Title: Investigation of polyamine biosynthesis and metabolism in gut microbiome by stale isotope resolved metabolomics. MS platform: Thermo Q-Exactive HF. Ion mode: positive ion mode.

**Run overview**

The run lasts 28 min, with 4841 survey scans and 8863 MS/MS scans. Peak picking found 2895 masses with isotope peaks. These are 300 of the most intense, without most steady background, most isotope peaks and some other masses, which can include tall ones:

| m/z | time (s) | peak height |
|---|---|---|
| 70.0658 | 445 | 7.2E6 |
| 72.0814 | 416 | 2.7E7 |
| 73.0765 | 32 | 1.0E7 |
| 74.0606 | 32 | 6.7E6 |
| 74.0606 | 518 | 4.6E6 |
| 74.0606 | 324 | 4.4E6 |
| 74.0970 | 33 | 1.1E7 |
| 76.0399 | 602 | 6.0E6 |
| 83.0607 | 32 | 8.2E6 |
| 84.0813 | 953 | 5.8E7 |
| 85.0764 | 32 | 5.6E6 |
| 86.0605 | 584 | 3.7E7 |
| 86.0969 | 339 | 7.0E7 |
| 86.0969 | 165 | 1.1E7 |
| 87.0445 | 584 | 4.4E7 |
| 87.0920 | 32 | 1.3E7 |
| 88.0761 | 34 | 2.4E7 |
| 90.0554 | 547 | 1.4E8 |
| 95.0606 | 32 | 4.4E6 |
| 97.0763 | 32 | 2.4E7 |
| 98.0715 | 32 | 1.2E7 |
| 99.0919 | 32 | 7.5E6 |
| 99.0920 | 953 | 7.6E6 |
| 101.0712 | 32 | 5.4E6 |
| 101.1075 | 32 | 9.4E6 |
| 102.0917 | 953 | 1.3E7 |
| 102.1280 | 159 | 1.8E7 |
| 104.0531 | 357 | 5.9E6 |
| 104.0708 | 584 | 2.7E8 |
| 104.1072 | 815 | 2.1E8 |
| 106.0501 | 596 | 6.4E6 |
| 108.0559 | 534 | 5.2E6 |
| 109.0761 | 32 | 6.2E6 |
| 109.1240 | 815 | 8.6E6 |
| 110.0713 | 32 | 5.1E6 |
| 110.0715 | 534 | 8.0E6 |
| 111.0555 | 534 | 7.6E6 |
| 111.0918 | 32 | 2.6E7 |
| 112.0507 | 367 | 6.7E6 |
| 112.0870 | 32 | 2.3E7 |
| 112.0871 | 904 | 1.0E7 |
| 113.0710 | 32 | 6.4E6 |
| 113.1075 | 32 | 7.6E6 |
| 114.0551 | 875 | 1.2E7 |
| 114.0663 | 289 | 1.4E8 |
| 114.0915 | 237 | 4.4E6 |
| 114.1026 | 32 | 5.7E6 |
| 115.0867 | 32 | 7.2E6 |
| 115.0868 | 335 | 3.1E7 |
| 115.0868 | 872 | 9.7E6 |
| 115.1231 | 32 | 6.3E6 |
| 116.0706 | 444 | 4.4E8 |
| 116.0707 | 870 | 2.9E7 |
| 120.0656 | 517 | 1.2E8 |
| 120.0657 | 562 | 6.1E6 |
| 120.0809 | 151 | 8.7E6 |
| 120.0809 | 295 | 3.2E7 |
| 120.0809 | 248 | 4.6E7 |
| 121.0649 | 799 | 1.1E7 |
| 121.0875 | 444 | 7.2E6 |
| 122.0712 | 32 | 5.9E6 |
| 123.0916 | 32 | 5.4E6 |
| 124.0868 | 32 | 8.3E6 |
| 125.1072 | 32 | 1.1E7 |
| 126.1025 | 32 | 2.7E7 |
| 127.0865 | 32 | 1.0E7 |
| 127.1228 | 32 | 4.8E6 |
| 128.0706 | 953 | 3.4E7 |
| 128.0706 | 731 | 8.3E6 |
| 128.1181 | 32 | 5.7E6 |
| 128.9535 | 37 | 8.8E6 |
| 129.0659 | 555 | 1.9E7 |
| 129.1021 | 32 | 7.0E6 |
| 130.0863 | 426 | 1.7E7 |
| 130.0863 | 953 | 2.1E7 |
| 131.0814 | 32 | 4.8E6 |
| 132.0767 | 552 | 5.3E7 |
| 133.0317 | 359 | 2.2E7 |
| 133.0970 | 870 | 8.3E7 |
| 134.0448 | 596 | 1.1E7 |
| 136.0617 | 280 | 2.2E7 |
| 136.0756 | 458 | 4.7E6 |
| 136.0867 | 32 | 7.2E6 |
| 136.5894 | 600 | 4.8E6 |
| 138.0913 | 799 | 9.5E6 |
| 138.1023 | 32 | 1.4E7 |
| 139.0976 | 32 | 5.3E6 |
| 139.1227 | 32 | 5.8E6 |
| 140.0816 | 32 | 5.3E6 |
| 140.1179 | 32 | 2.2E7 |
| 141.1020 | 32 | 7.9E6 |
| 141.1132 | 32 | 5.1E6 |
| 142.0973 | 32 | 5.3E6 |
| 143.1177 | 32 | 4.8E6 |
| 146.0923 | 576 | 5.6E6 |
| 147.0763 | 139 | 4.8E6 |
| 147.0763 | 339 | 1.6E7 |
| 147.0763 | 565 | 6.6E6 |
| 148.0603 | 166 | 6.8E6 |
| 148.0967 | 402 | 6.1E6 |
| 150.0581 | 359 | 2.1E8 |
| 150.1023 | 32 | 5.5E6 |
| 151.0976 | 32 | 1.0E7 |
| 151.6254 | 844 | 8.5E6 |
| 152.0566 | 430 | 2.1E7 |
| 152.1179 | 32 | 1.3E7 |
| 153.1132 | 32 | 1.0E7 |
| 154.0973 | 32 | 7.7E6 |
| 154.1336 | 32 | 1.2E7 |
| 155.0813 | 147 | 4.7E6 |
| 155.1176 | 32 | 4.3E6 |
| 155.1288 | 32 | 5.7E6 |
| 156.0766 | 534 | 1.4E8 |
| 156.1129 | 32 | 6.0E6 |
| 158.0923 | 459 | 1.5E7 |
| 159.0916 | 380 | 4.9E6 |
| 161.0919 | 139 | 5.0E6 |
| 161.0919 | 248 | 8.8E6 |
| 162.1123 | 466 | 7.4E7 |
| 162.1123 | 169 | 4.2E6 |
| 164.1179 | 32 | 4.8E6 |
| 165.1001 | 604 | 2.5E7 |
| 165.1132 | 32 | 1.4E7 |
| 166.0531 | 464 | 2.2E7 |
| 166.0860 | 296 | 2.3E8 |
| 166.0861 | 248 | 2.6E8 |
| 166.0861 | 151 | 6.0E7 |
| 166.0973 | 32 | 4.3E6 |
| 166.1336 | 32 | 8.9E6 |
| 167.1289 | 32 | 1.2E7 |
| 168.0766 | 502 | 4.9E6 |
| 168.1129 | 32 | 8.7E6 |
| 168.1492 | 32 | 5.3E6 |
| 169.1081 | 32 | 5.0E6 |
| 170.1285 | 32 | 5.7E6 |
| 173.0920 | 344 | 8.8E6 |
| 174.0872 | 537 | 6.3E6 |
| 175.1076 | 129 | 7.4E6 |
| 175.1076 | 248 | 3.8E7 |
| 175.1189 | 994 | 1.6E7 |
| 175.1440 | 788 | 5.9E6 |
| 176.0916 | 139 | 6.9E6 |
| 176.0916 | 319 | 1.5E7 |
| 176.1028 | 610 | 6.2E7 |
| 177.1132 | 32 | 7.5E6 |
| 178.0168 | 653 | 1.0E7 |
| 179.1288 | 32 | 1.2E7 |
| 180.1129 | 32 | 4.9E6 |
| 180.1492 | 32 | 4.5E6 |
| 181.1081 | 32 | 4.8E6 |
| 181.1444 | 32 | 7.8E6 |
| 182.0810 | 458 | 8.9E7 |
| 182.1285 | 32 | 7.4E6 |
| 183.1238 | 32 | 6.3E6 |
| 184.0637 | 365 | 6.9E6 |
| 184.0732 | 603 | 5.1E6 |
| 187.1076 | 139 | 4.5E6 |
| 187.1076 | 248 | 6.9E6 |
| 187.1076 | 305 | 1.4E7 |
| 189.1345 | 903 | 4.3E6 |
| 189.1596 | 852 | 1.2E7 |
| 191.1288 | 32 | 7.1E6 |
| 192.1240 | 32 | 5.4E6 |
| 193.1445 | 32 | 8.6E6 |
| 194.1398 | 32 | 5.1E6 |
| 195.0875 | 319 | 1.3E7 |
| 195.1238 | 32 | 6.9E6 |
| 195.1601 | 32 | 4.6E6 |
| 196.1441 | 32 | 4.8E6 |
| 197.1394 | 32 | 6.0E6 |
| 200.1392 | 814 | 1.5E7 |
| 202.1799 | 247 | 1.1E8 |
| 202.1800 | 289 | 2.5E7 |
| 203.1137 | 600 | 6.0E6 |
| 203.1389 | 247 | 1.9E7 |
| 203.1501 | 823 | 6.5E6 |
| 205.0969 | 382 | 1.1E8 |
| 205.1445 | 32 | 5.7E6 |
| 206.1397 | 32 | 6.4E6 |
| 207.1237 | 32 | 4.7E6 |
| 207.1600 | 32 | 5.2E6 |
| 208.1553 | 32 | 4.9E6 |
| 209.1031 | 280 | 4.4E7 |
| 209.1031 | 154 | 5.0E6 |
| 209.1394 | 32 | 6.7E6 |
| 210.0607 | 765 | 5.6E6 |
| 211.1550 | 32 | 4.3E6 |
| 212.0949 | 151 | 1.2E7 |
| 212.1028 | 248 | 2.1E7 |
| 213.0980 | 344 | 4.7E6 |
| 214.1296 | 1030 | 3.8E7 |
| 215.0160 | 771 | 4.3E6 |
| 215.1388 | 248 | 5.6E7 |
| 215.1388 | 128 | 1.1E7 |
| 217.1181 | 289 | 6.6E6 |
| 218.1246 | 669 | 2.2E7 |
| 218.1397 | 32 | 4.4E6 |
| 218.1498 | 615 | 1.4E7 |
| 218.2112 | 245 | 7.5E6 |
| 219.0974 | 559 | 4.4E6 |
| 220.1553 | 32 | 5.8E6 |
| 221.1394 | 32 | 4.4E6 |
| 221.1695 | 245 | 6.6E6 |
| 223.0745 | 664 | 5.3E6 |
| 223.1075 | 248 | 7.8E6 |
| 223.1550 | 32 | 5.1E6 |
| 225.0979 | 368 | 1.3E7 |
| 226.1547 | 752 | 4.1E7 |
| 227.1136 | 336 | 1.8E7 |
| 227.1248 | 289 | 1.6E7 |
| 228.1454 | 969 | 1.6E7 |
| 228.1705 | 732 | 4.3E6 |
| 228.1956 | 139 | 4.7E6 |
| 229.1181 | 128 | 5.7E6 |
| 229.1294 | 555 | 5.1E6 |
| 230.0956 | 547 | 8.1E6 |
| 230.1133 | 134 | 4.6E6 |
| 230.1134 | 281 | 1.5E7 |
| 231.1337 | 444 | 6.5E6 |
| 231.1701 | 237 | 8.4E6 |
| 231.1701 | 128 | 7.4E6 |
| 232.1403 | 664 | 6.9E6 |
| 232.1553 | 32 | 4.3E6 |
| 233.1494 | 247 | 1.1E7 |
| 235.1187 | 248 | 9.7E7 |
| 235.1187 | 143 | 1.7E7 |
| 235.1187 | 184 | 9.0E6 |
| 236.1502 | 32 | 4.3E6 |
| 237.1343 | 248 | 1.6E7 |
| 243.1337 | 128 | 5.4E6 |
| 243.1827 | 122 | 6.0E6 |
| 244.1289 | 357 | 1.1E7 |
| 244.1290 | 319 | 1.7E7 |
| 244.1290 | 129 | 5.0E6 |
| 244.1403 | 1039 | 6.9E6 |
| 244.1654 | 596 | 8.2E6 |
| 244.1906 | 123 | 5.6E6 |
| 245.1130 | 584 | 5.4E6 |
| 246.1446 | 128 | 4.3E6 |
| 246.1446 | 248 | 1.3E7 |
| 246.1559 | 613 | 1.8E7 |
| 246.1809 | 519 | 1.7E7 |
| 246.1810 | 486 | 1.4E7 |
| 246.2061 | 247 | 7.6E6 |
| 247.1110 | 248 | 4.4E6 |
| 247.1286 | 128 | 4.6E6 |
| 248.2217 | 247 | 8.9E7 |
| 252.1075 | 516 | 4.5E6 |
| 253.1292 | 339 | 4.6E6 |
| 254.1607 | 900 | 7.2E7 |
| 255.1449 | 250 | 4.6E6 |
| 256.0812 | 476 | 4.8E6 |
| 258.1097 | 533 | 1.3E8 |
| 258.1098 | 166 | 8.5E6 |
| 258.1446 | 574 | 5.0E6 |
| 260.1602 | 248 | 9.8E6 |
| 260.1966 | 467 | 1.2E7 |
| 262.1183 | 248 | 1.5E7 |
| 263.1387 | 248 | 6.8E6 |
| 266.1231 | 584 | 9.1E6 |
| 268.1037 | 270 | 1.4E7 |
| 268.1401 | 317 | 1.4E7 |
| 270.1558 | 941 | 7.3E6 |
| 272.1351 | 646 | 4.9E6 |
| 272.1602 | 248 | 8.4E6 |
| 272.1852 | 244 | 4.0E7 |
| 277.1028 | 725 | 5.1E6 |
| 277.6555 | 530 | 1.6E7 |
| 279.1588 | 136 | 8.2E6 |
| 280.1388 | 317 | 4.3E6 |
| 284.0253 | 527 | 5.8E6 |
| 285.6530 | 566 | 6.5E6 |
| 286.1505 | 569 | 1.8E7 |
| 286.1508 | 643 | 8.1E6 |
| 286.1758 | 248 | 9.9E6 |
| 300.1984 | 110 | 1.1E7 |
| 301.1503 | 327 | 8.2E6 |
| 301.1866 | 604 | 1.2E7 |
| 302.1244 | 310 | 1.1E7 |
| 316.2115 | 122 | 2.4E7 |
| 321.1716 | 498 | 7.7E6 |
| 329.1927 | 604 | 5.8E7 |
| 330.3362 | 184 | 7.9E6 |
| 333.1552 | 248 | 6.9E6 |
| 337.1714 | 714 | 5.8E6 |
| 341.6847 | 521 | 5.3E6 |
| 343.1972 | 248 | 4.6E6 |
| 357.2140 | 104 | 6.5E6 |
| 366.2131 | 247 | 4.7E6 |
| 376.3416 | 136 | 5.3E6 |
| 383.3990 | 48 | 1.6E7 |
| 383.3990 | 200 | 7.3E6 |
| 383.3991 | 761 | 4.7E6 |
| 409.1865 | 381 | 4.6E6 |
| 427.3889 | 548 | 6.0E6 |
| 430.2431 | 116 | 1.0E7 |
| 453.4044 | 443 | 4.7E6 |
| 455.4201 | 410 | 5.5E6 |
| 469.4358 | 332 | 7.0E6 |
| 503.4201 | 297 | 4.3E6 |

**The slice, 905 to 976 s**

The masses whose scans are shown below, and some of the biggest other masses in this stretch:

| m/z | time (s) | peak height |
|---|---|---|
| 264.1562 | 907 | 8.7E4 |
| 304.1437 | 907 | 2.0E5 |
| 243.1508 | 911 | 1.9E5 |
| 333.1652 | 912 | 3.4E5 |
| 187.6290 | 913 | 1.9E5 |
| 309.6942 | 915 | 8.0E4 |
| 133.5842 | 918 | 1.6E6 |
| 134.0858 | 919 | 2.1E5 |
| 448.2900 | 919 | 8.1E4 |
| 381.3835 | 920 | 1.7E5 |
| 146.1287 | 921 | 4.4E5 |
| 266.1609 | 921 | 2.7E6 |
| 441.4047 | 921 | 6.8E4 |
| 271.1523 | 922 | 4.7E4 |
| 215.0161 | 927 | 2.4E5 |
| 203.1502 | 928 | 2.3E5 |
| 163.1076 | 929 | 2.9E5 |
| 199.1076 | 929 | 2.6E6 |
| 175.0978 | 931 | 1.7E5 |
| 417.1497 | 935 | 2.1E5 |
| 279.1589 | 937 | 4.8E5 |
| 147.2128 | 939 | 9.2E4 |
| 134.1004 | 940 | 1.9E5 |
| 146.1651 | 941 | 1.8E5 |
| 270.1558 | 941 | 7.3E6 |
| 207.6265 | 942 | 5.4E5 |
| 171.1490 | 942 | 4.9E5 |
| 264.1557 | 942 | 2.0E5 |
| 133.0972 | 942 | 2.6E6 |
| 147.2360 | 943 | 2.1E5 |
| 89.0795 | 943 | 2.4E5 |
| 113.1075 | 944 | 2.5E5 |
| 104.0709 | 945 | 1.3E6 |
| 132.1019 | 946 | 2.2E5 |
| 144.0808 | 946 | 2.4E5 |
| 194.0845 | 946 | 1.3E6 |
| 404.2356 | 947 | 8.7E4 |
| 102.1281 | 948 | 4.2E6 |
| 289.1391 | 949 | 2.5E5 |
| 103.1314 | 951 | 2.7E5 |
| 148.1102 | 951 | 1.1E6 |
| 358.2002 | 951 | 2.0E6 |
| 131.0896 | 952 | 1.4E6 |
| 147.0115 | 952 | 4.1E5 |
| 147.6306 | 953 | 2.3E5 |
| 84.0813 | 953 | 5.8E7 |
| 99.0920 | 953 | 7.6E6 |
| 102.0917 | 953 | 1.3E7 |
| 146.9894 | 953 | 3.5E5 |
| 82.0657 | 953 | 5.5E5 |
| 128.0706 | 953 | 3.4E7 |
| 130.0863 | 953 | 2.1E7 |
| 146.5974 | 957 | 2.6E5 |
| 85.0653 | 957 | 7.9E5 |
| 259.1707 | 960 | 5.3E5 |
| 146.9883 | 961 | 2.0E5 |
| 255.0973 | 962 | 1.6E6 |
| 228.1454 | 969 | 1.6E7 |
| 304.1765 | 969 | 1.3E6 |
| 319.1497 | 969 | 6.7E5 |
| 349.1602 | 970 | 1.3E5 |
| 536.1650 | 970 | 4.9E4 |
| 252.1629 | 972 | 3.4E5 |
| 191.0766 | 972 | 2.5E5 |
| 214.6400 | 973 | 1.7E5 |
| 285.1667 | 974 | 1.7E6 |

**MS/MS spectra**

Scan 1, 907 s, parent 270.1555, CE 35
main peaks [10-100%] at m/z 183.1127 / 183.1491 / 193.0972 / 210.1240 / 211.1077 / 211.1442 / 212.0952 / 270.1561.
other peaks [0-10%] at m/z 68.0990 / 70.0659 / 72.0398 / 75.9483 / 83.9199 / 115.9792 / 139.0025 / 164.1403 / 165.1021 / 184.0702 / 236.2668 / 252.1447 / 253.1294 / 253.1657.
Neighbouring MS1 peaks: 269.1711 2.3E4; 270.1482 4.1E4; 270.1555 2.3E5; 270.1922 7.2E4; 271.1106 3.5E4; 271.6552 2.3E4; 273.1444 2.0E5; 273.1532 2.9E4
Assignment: C11H20N5O3+; most likely C11H19N5O3 as [M+H]+. No structure assigned. Class: Carboxylic acids and derivatives.
Fragment ions:
70.0659: C4H8N+
165.1021: C9H13N2O+
183.1127: C9H15N2O2+ (loss of C2H5N3O)
183.1491: C10H19N2O+ (loss of CHN3O2)
193.0972: C10H13N2O2+ (loss of CH7N3O)
210.1240: C10H16N3O2+ (loss of CH4N2O)
211.1077: C10H15N2O3+ (loss of CH5N3)
253.1294: C11H17N4O3+ (loss of NH3)
270.1561: precursor

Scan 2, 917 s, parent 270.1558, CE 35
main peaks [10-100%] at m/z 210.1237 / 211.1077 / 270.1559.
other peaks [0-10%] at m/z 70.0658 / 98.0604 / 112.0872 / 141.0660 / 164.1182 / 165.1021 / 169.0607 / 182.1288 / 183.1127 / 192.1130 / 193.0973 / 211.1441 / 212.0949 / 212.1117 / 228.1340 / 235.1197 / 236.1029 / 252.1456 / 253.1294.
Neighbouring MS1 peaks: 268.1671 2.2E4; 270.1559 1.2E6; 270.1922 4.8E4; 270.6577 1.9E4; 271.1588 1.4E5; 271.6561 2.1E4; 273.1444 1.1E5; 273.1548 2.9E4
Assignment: C11H20N5O3+; most likely C11H19N5O3 as [M+H]+. No structure assigned.
Fragment ions:
165.1021: C9H13N2O+
183.1127: C9H15N2O2+ (loss of C2H5N3O)
193.0973: C10H13N2O2+ (loss of CH7N3O)
210.1237: C10H16N3O2+ (loss of CH4N2O)
211.1077: C10H15N2O3+ (loss of CH5N3)
252.1456: C11H18N5O2+ (loss of H2O)
253.1294: C11H17N4O3+ (loss of NH3)
270.1559: precursor

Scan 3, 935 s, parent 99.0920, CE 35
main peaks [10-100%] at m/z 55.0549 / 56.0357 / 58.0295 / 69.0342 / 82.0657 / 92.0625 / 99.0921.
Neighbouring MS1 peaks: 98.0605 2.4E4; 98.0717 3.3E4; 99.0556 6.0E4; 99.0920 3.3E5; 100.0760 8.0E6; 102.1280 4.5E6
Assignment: Losses from the precursor: NH3 to 82.0657. By mass alone: 82.0657 C5H8N+. No confident formula. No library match.

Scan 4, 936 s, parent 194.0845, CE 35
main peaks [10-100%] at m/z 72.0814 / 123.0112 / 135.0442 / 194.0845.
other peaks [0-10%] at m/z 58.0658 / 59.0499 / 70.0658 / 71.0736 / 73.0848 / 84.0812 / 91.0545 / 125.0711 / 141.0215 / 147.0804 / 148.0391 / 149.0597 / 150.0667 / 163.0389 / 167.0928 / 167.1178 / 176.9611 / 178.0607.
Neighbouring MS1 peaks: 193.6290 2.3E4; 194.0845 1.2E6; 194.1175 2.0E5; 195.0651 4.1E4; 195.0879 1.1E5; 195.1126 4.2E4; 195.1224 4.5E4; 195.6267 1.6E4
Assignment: Best ion formula, uncertain: C7H16NO3S+.
Structure candidates, most likely first:
3-[2-hydroxypropyl(methyl)amino]propane-1-sulfonic acid, CC(O)CN(C)CCCS(=O)(=O)O as [M+H-H2O]+: 0.15
C=C[N+](C)(C)CCCS(=O)(=O)O as [M]+ (in silico): 0.12
C[N+](C)(CCO)CCCS(=O)(=O)[O-] as [M+H-H2O]+: 0.05
none of these: 0.68
Fragment ions:
72.0814: C4H10N+
123.0112: C3H7O3S+ (loss of C4H9N)
194.0845: precursor

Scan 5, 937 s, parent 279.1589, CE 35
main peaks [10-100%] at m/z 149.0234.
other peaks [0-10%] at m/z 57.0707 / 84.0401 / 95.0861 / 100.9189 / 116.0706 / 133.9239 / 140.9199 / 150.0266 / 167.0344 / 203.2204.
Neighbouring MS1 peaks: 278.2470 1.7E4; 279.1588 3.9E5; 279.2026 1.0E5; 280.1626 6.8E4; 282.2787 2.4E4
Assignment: C16H23O4+; most likely C16H22O4 as [M+H]+. No structure assigned.
Fragment ions:
57.0707: C4H9+
149.0234: C8H5O3+

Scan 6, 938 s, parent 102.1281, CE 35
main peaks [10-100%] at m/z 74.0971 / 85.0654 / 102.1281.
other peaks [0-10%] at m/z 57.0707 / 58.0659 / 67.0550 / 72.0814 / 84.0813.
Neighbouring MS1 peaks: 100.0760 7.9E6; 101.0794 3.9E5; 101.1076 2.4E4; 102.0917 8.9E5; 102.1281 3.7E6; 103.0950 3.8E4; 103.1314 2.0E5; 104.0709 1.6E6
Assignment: Tentatively Triethylamine, CCN(CC)CC (C6H15N, [M+H]+). Class: Organonitrogen compounds.
Structure candidates for C6H15N [M+H]+, most likely first:
Triethylamine, CCN(CC)CC: 0.56
hexylamine, CCCCCCN: 0.05
none of these: 0.39
Fragment ions:
57.0707: C4H9+ (loss of C2H7N)
58.0659: C3H8N+ (loss of C3H8)
72.0814: C4H10N+ (loss of C2H6)
74.0971: C4H12N+ (loss of C2H4)
102.1281: precursor

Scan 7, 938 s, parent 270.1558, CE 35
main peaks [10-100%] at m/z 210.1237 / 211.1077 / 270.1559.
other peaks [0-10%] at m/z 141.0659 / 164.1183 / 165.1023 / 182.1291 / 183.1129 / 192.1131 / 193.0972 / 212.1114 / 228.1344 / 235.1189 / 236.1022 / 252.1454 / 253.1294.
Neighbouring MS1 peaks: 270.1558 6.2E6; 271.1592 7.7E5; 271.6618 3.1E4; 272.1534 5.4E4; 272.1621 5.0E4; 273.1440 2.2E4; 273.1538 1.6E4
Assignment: C11H20N5O3+; most likely C11H19N5O3 as [M+H]+. No structure assigned. Class: Carboxylic acids and derivatives.
Fragment ions:
165.1023: C9H13N2O+
183.1129: C9H15N2O2+ (loss of C2H5N3O)
193.0972: C10H13N2O2+ (loss of CH7N3O)
210.1237: C10H16N3O2+ (loss of CH4N2O)
211.1077: C10H15N2O3+ (loss of CH5N3)
252.1454: C11H18N5O2+ (loss of H2O)
253.1294: C11H17N4O3+ (loss of NH3)
270.1559: precursor

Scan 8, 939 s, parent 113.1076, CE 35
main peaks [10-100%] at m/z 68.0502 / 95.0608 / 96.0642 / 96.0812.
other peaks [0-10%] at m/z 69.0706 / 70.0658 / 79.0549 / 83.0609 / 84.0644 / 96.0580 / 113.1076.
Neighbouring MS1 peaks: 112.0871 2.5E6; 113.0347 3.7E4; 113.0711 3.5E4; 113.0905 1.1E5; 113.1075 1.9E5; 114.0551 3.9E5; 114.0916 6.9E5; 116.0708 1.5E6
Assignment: C6H13N2+; most likely C6H12N2 as [M+H]+. No structure assigned. Much of the strong signal is not assigned to this ion. The spectrum may be mixed.

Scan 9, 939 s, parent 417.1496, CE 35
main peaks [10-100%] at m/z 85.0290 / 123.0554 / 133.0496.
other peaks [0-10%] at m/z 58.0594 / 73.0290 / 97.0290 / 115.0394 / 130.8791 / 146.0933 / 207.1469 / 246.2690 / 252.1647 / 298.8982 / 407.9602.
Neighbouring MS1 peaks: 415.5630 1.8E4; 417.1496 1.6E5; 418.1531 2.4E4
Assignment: Candidate ion formulas, none certain: C17H25N2O10+ 0.84. Top candidate: [M+H]+ of C17H24N2O10. Assuming C17H25N2O10+: assigned product ions: 133.0496 C5H9O4+, 123.0554 C6H7N2O+, 115.0394 C5H7O3+, 97.0290 C5H5O2+, 85.0290 C4H5O2+, 73.0290 C3H5O2+. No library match.

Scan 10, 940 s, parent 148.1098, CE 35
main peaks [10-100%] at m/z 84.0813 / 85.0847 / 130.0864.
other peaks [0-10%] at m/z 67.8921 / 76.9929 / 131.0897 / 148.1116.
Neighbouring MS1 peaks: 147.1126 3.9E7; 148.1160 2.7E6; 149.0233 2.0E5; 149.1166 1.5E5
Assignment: By mass alone: 84.0813 C5H10N+. Possible markers: 84.0813 (lysine or pipecolate immonium). No confident formula. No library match. The spectrum may be mixed.

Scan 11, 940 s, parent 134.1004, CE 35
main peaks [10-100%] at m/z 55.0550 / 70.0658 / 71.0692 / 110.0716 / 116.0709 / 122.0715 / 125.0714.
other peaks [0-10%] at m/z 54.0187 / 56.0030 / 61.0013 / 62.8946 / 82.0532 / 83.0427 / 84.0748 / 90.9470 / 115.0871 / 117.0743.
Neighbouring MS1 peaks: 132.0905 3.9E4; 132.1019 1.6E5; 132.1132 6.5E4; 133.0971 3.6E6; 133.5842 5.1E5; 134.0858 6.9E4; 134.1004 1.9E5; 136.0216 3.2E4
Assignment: Likely Ornithine, NCCCC(N)C(=O)O (C5H12N2O2, [M+H]+). Class: Carboxylic acids and derivatives. What was isolated is the M+1 isotope of that ion. The spectrum may be mixed.

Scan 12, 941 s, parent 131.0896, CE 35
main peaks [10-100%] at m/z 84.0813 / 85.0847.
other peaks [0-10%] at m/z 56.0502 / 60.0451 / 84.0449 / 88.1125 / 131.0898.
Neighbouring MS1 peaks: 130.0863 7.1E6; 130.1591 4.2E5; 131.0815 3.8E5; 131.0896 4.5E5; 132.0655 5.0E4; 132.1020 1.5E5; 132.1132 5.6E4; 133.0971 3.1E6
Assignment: C6H12NO2+; most likely C6H11NO2 as [M+H]+. No structure assigned. Class: Carboxylic acids and derivatives. What was isolated is the M+1 isotope of that ion.

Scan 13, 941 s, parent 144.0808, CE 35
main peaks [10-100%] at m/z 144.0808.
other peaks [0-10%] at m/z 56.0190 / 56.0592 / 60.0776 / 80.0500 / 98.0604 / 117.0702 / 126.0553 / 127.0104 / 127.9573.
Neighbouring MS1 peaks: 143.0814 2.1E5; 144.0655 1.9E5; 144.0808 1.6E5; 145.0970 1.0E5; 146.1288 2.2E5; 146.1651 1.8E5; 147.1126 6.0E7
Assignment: Best ion formula, uncertain: C10H10N+. This scan alone may not settle the call. The spectrum may be mixed.

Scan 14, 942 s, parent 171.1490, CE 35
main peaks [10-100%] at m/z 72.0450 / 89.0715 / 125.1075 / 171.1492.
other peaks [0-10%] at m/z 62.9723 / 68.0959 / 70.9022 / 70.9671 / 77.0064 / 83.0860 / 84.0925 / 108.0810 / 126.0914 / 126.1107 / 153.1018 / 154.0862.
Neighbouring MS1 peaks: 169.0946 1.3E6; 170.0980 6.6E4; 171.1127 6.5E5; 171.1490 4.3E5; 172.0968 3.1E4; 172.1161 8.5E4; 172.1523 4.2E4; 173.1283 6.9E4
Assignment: C9H19N2O+; most likely C9H18N2O as [M+H]+. No structure assigned. The spectrum may be mixed.
Fragment ions:
72.0450: C3H6NO+ (loss of C6H13N)
83.0860: C6H11+ (loss of C3H8N2O)
89.0715: C3H9N2O+ (loss of C6H10)
108.0810: C7H10N+
125.1075: C7H13N2+ (loss of C2H6O)
171.1492: precursor

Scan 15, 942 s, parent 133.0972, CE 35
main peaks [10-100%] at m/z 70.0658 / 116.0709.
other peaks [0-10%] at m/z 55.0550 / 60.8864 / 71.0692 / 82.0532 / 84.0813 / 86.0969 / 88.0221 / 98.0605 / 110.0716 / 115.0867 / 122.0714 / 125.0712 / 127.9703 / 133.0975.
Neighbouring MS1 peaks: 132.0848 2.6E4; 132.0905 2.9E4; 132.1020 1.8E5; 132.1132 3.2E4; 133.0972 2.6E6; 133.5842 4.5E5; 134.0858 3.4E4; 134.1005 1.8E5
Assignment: Likely Ornithine, NCCCC(N)C(=O)O (C5H12N2O2, [M+H]+). Class: Carboxylic acids and derivatives.
Structure candidates for C5H12N2O2 [M+H]+, most likely first:
Ornithine, NCCCC(N)C(=O)O: 0.81
none of these: 0.19
Fragment ions:
55.0550: C4H7+ (loss of CH6N2O2)
70.0658: C4H8N+ (loss of CH5NO2)
98.0605: C5H8NO+ (loss of H2O + NH3)
115.0867: C5H11N2O+ (loss of H2O)
116.0709: C5H10NO2+ (loss of NH3)
133.0975: precursor

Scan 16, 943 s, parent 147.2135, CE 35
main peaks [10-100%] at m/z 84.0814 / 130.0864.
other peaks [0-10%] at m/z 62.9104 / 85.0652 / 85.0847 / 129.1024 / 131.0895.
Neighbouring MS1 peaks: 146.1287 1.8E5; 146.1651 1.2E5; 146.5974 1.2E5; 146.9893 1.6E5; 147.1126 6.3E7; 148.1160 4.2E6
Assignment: No confident formula. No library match. The spectrum may be mixed.

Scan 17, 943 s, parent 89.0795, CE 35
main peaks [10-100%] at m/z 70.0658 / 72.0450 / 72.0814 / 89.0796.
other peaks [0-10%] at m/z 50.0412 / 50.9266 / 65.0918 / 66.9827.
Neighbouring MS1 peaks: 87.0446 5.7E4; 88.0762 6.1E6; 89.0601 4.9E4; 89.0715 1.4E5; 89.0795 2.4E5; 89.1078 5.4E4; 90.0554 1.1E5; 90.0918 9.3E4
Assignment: No confident formula. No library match.

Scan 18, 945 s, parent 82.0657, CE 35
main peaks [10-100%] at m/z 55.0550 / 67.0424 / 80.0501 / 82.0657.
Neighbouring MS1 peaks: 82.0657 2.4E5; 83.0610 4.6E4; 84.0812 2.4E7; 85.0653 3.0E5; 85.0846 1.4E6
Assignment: Best ion formula, uncertain: C5H8N+.
Fragment ions:
55.0550: C4H7+ (loss of HCN)
82.0657: precursor

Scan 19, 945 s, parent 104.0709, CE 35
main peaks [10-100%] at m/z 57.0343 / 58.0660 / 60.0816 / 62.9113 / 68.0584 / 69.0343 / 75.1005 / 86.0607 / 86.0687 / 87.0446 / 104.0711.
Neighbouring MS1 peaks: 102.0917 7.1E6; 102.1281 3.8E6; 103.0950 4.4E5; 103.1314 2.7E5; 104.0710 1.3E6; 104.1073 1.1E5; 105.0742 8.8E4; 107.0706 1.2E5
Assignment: Likely 3-aminoisobutanoic acid, CC(CN)C(=O)O (C4H9NO2, [M+H]+).
Structure candidates for C4H9NO2 [M+H]+, most likely first:
3-aminoisobutanoic acid, CC(CN)C(=O)O: 0.87
none of these: 0.13
Fragment ions:
57.0343: C3H5O+ (loss of CH5NO)
58.0660: C3H8N+ (loss of CH2O2)
60.0816: C3H10N+ (loss of CO2)
69.0343: C4H5O+ (loss of H2O + NH3)
86.0607: C4H8NO+ (loss of H2O)
87.0446: C4H7O2+ (loss of NH3)
104.0711: precursor

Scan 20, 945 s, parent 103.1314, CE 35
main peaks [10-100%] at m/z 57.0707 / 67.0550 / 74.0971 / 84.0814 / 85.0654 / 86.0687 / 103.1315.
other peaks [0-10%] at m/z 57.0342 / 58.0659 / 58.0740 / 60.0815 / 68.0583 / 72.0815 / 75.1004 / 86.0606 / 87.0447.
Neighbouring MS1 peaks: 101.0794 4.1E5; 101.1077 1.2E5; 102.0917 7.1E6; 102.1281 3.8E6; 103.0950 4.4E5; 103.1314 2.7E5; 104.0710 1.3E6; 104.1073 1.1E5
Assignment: No confident formula. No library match. The spectrum may be mixed.

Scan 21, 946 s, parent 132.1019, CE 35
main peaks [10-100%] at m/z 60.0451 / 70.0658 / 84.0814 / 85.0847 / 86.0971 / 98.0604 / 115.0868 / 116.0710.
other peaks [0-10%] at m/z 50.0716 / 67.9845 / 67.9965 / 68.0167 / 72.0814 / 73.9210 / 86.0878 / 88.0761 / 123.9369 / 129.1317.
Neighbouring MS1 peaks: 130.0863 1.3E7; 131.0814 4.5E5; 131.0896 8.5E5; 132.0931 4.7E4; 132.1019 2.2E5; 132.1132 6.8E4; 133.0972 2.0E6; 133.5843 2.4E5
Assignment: C6H14NO2+; most likely C6H13NO2 as [M+H]+. No structure assigned.
Structure candidates for C6H13NO2 [M+H]+, most likely first:
Leucine, CC(C)CC(N)C(=O)O: 0.22
Isoleucine, CCC(C)C(N)C(=O)O: 0.06
N-Methylvaline, CNC(C(=O)O)C(C)C: 0.03
none of these: 0.69
Fragment ions:
60.0451: C2H6NO+ (loss of C4H8O)
70.0658: C4H8N+ (loss of C2H6O2)
72.0814: C4H10N+ (loss of C2H4O2)
84.0814: C5H10N+ (loss of CH4O2)
86.0971: C5H12N+ (loss of CH2O2)
88.0761: C4H10NO+ (loss of C2H4O)
98.0604: C5H8NO+
116.0710: C5H10NO2+ (loss of CH4)

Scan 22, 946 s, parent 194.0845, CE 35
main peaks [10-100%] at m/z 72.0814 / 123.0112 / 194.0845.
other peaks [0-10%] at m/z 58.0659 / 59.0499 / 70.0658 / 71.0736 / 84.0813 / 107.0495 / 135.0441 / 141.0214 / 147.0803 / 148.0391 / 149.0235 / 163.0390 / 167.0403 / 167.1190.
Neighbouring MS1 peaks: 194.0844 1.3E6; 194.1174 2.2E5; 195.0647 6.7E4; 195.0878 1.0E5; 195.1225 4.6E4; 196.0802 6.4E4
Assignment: [M+H-H2O]+ of C7H17NO4S; a weak lead is 3-[2-hydroxypropyl(methyl)amino]propane-1-sulfonic acid, CC(O)CN(C)CCCS(=O)(=O)O or something close to it.
Structure candidates for C7H17NO4S [M+H-H2O]+, most likely first:
3-[2-hydroxypropyl(methyl)amino]propane-1-sulfonic acid, CC(O)CN(C)CCCS(=O)(=O)O: 0.27
C[N+](C)(CCO)CCCS(=O)(=O)[O-]: 0.03
none of these: 0.70
Fragment ions:
70.0658: C4H8N+
72.0814: C4H10N+
123.0112: C3H7O3S+ (loss of C4H9N)
194.0845: precursor

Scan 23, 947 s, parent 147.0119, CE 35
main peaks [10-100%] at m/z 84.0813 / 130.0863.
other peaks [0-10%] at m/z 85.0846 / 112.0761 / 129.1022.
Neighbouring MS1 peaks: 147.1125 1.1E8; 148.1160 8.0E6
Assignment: No confident formula. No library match. The spectrum may be mixed.

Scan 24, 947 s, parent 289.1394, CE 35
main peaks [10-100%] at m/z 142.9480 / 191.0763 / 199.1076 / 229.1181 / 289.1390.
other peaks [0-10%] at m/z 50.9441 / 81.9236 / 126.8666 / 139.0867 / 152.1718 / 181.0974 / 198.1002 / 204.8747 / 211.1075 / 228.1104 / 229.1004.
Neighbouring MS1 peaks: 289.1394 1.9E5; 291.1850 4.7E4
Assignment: Losses from the precursor: C2H4O2 to 229.1181. By mass alone: 139.0867 C7H11N2O+. No confident formula. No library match.

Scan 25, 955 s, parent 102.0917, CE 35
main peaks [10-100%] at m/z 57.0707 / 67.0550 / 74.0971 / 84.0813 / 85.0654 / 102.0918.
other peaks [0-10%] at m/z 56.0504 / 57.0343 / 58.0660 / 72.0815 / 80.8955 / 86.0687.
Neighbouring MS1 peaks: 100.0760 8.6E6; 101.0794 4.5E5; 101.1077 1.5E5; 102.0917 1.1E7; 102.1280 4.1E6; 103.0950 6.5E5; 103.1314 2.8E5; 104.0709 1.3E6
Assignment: Ion formula C5H12NO+; adduct and structure open.
Fragment ions:
57.0707: C4H9+ (loss of CH3NO)
58.0660: C3H8N+ (loss of C2H4O)
67.0550: C5H7+ (loss of H2O + NH3)
74.0971: C4H12N+ (loss of CO)
84.0813: C5H10N+ (loss of H2O)
85.0654: C5H9O+ (loss of NH3)
102.0918: precursor

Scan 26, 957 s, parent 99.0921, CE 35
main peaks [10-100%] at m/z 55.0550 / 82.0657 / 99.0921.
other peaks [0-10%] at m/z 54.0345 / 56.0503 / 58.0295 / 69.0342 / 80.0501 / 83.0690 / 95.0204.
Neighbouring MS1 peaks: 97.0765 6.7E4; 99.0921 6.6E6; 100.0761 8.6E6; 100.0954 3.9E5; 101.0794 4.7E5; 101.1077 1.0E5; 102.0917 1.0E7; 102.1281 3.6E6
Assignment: Ion formula C5H11N2+; adduct and structure open. Class: Organonitrogen compounds.
Structure candidates for C5H10N2 [M+H]+, most likely first:
5-aminopentanenitrile, N#CCCCCN: 0.44
none of these: 0.56
Fragment ions:
55.0550: C4H7+ (loss of CH4N2)
56.0503: C3H6N+ (loss of C2H5N)
82.0657: C5H8N+ (loss of NH3)
99.0921: precursor

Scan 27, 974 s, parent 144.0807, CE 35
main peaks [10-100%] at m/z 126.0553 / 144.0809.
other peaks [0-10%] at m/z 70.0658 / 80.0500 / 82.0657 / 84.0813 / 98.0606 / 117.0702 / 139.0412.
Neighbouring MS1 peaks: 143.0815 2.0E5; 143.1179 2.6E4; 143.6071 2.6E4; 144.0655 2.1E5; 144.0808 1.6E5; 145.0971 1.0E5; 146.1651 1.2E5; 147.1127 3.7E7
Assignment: Ion formula C10H10N+; adduct and structure open. The spectrum may be mixed.

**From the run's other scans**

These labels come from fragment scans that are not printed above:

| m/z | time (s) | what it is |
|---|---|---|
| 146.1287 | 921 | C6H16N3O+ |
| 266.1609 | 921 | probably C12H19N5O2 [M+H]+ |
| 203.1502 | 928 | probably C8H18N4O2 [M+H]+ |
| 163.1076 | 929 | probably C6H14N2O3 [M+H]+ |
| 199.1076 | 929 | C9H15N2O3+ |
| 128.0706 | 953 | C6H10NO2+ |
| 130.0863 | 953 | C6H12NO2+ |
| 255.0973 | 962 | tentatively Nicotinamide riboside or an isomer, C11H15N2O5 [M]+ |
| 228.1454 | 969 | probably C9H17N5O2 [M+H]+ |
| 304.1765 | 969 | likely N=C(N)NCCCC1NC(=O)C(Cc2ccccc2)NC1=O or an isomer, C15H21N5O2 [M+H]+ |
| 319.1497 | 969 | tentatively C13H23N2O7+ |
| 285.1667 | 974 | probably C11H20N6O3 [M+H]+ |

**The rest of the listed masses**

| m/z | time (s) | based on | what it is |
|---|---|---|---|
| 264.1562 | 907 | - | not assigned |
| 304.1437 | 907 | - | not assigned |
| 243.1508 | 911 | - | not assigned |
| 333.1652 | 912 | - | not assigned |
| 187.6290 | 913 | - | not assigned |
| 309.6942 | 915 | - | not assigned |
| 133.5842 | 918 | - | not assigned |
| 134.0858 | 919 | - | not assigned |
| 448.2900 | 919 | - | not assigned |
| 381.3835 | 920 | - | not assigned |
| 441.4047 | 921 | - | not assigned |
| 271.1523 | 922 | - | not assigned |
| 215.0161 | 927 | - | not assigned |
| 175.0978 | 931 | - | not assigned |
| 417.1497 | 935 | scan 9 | not assigned |
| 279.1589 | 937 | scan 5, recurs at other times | probably C16H22O4 [M+H]+ (perhaps background, or a peak's tail) |
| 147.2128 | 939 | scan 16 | not assigned |
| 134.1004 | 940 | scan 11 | perhaps an isotope peak of C5H13N2O2+ |
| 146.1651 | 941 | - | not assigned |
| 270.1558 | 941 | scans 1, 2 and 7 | probably C11H19N5O3 [M+H]+ |
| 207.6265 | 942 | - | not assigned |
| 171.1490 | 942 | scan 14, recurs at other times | probably C9H18N2O [M+H]+ (the spectrum may be mixed) (perhaps background, or a peak's tail) |
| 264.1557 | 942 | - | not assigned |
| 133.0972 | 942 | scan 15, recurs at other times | likely Ornithine, C5H12N2O2 [M+H]+ (perhaps background, or a peak's tail) |
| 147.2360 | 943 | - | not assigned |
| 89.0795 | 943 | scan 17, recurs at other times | not assigned (perhaps background, or a peak's tail) |
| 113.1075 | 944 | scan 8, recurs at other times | probably C6H12N2 [M+H]+ (the spectrum may be mixed) (perhaps background, or a peak's tail) |
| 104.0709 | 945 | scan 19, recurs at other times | likely 3-aminoisobutanoic acid, C4H9NO2 [M+H]+ (perhaps background, or a peak's tail) |
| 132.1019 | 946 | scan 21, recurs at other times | probably C6H13NO2 [M+H]+ (perhaps background, or a peak's tail) |
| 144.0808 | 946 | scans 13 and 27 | tentatively C10H10N+ (the spectrum may be mixed) |
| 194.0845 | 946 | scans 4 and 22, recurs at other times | tentatively 3-[2-hydroxypropyl(methyl)amino]propane-1-sulfonic acid or an isomer, C7H17NO4S [M+H-H2O]+, usually a lab contaminant (perhaps background, or a peak's tail) |
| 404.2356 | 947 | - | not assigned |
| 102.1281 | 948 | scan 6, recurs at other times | tentatively Triethylamine, C6H15N [M+H]+, usually a lab contaminant (perhaps background, or a peak's tail) |
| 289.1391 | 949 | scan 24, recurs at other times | not assigned (perhaps background, or a peak's tail) |
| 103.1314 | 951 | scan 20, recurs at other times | not assigned (perhaps background, or a peak's tail) |
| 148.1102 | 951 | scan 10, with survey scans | probably an isotope peak of 147.1126 |
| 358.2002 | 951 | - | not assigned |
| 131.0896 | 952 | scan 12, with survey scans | probably an isotope peak of 130.0863 |
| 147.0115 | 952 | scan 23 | not assigned |
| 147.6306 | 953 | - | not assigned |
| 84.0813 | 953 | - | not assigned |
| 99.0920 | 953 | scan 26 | C5H11N2+ |
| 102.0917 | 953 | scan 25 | C5H12NO+ |
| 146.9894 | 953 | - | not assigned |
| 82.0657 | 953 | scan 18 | tentatively C5H8N+ |
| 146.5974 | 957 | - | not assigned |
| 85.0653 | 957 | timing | probably an in-source fragment of the molecule that gives 102.0917 (C5H12NO+) |
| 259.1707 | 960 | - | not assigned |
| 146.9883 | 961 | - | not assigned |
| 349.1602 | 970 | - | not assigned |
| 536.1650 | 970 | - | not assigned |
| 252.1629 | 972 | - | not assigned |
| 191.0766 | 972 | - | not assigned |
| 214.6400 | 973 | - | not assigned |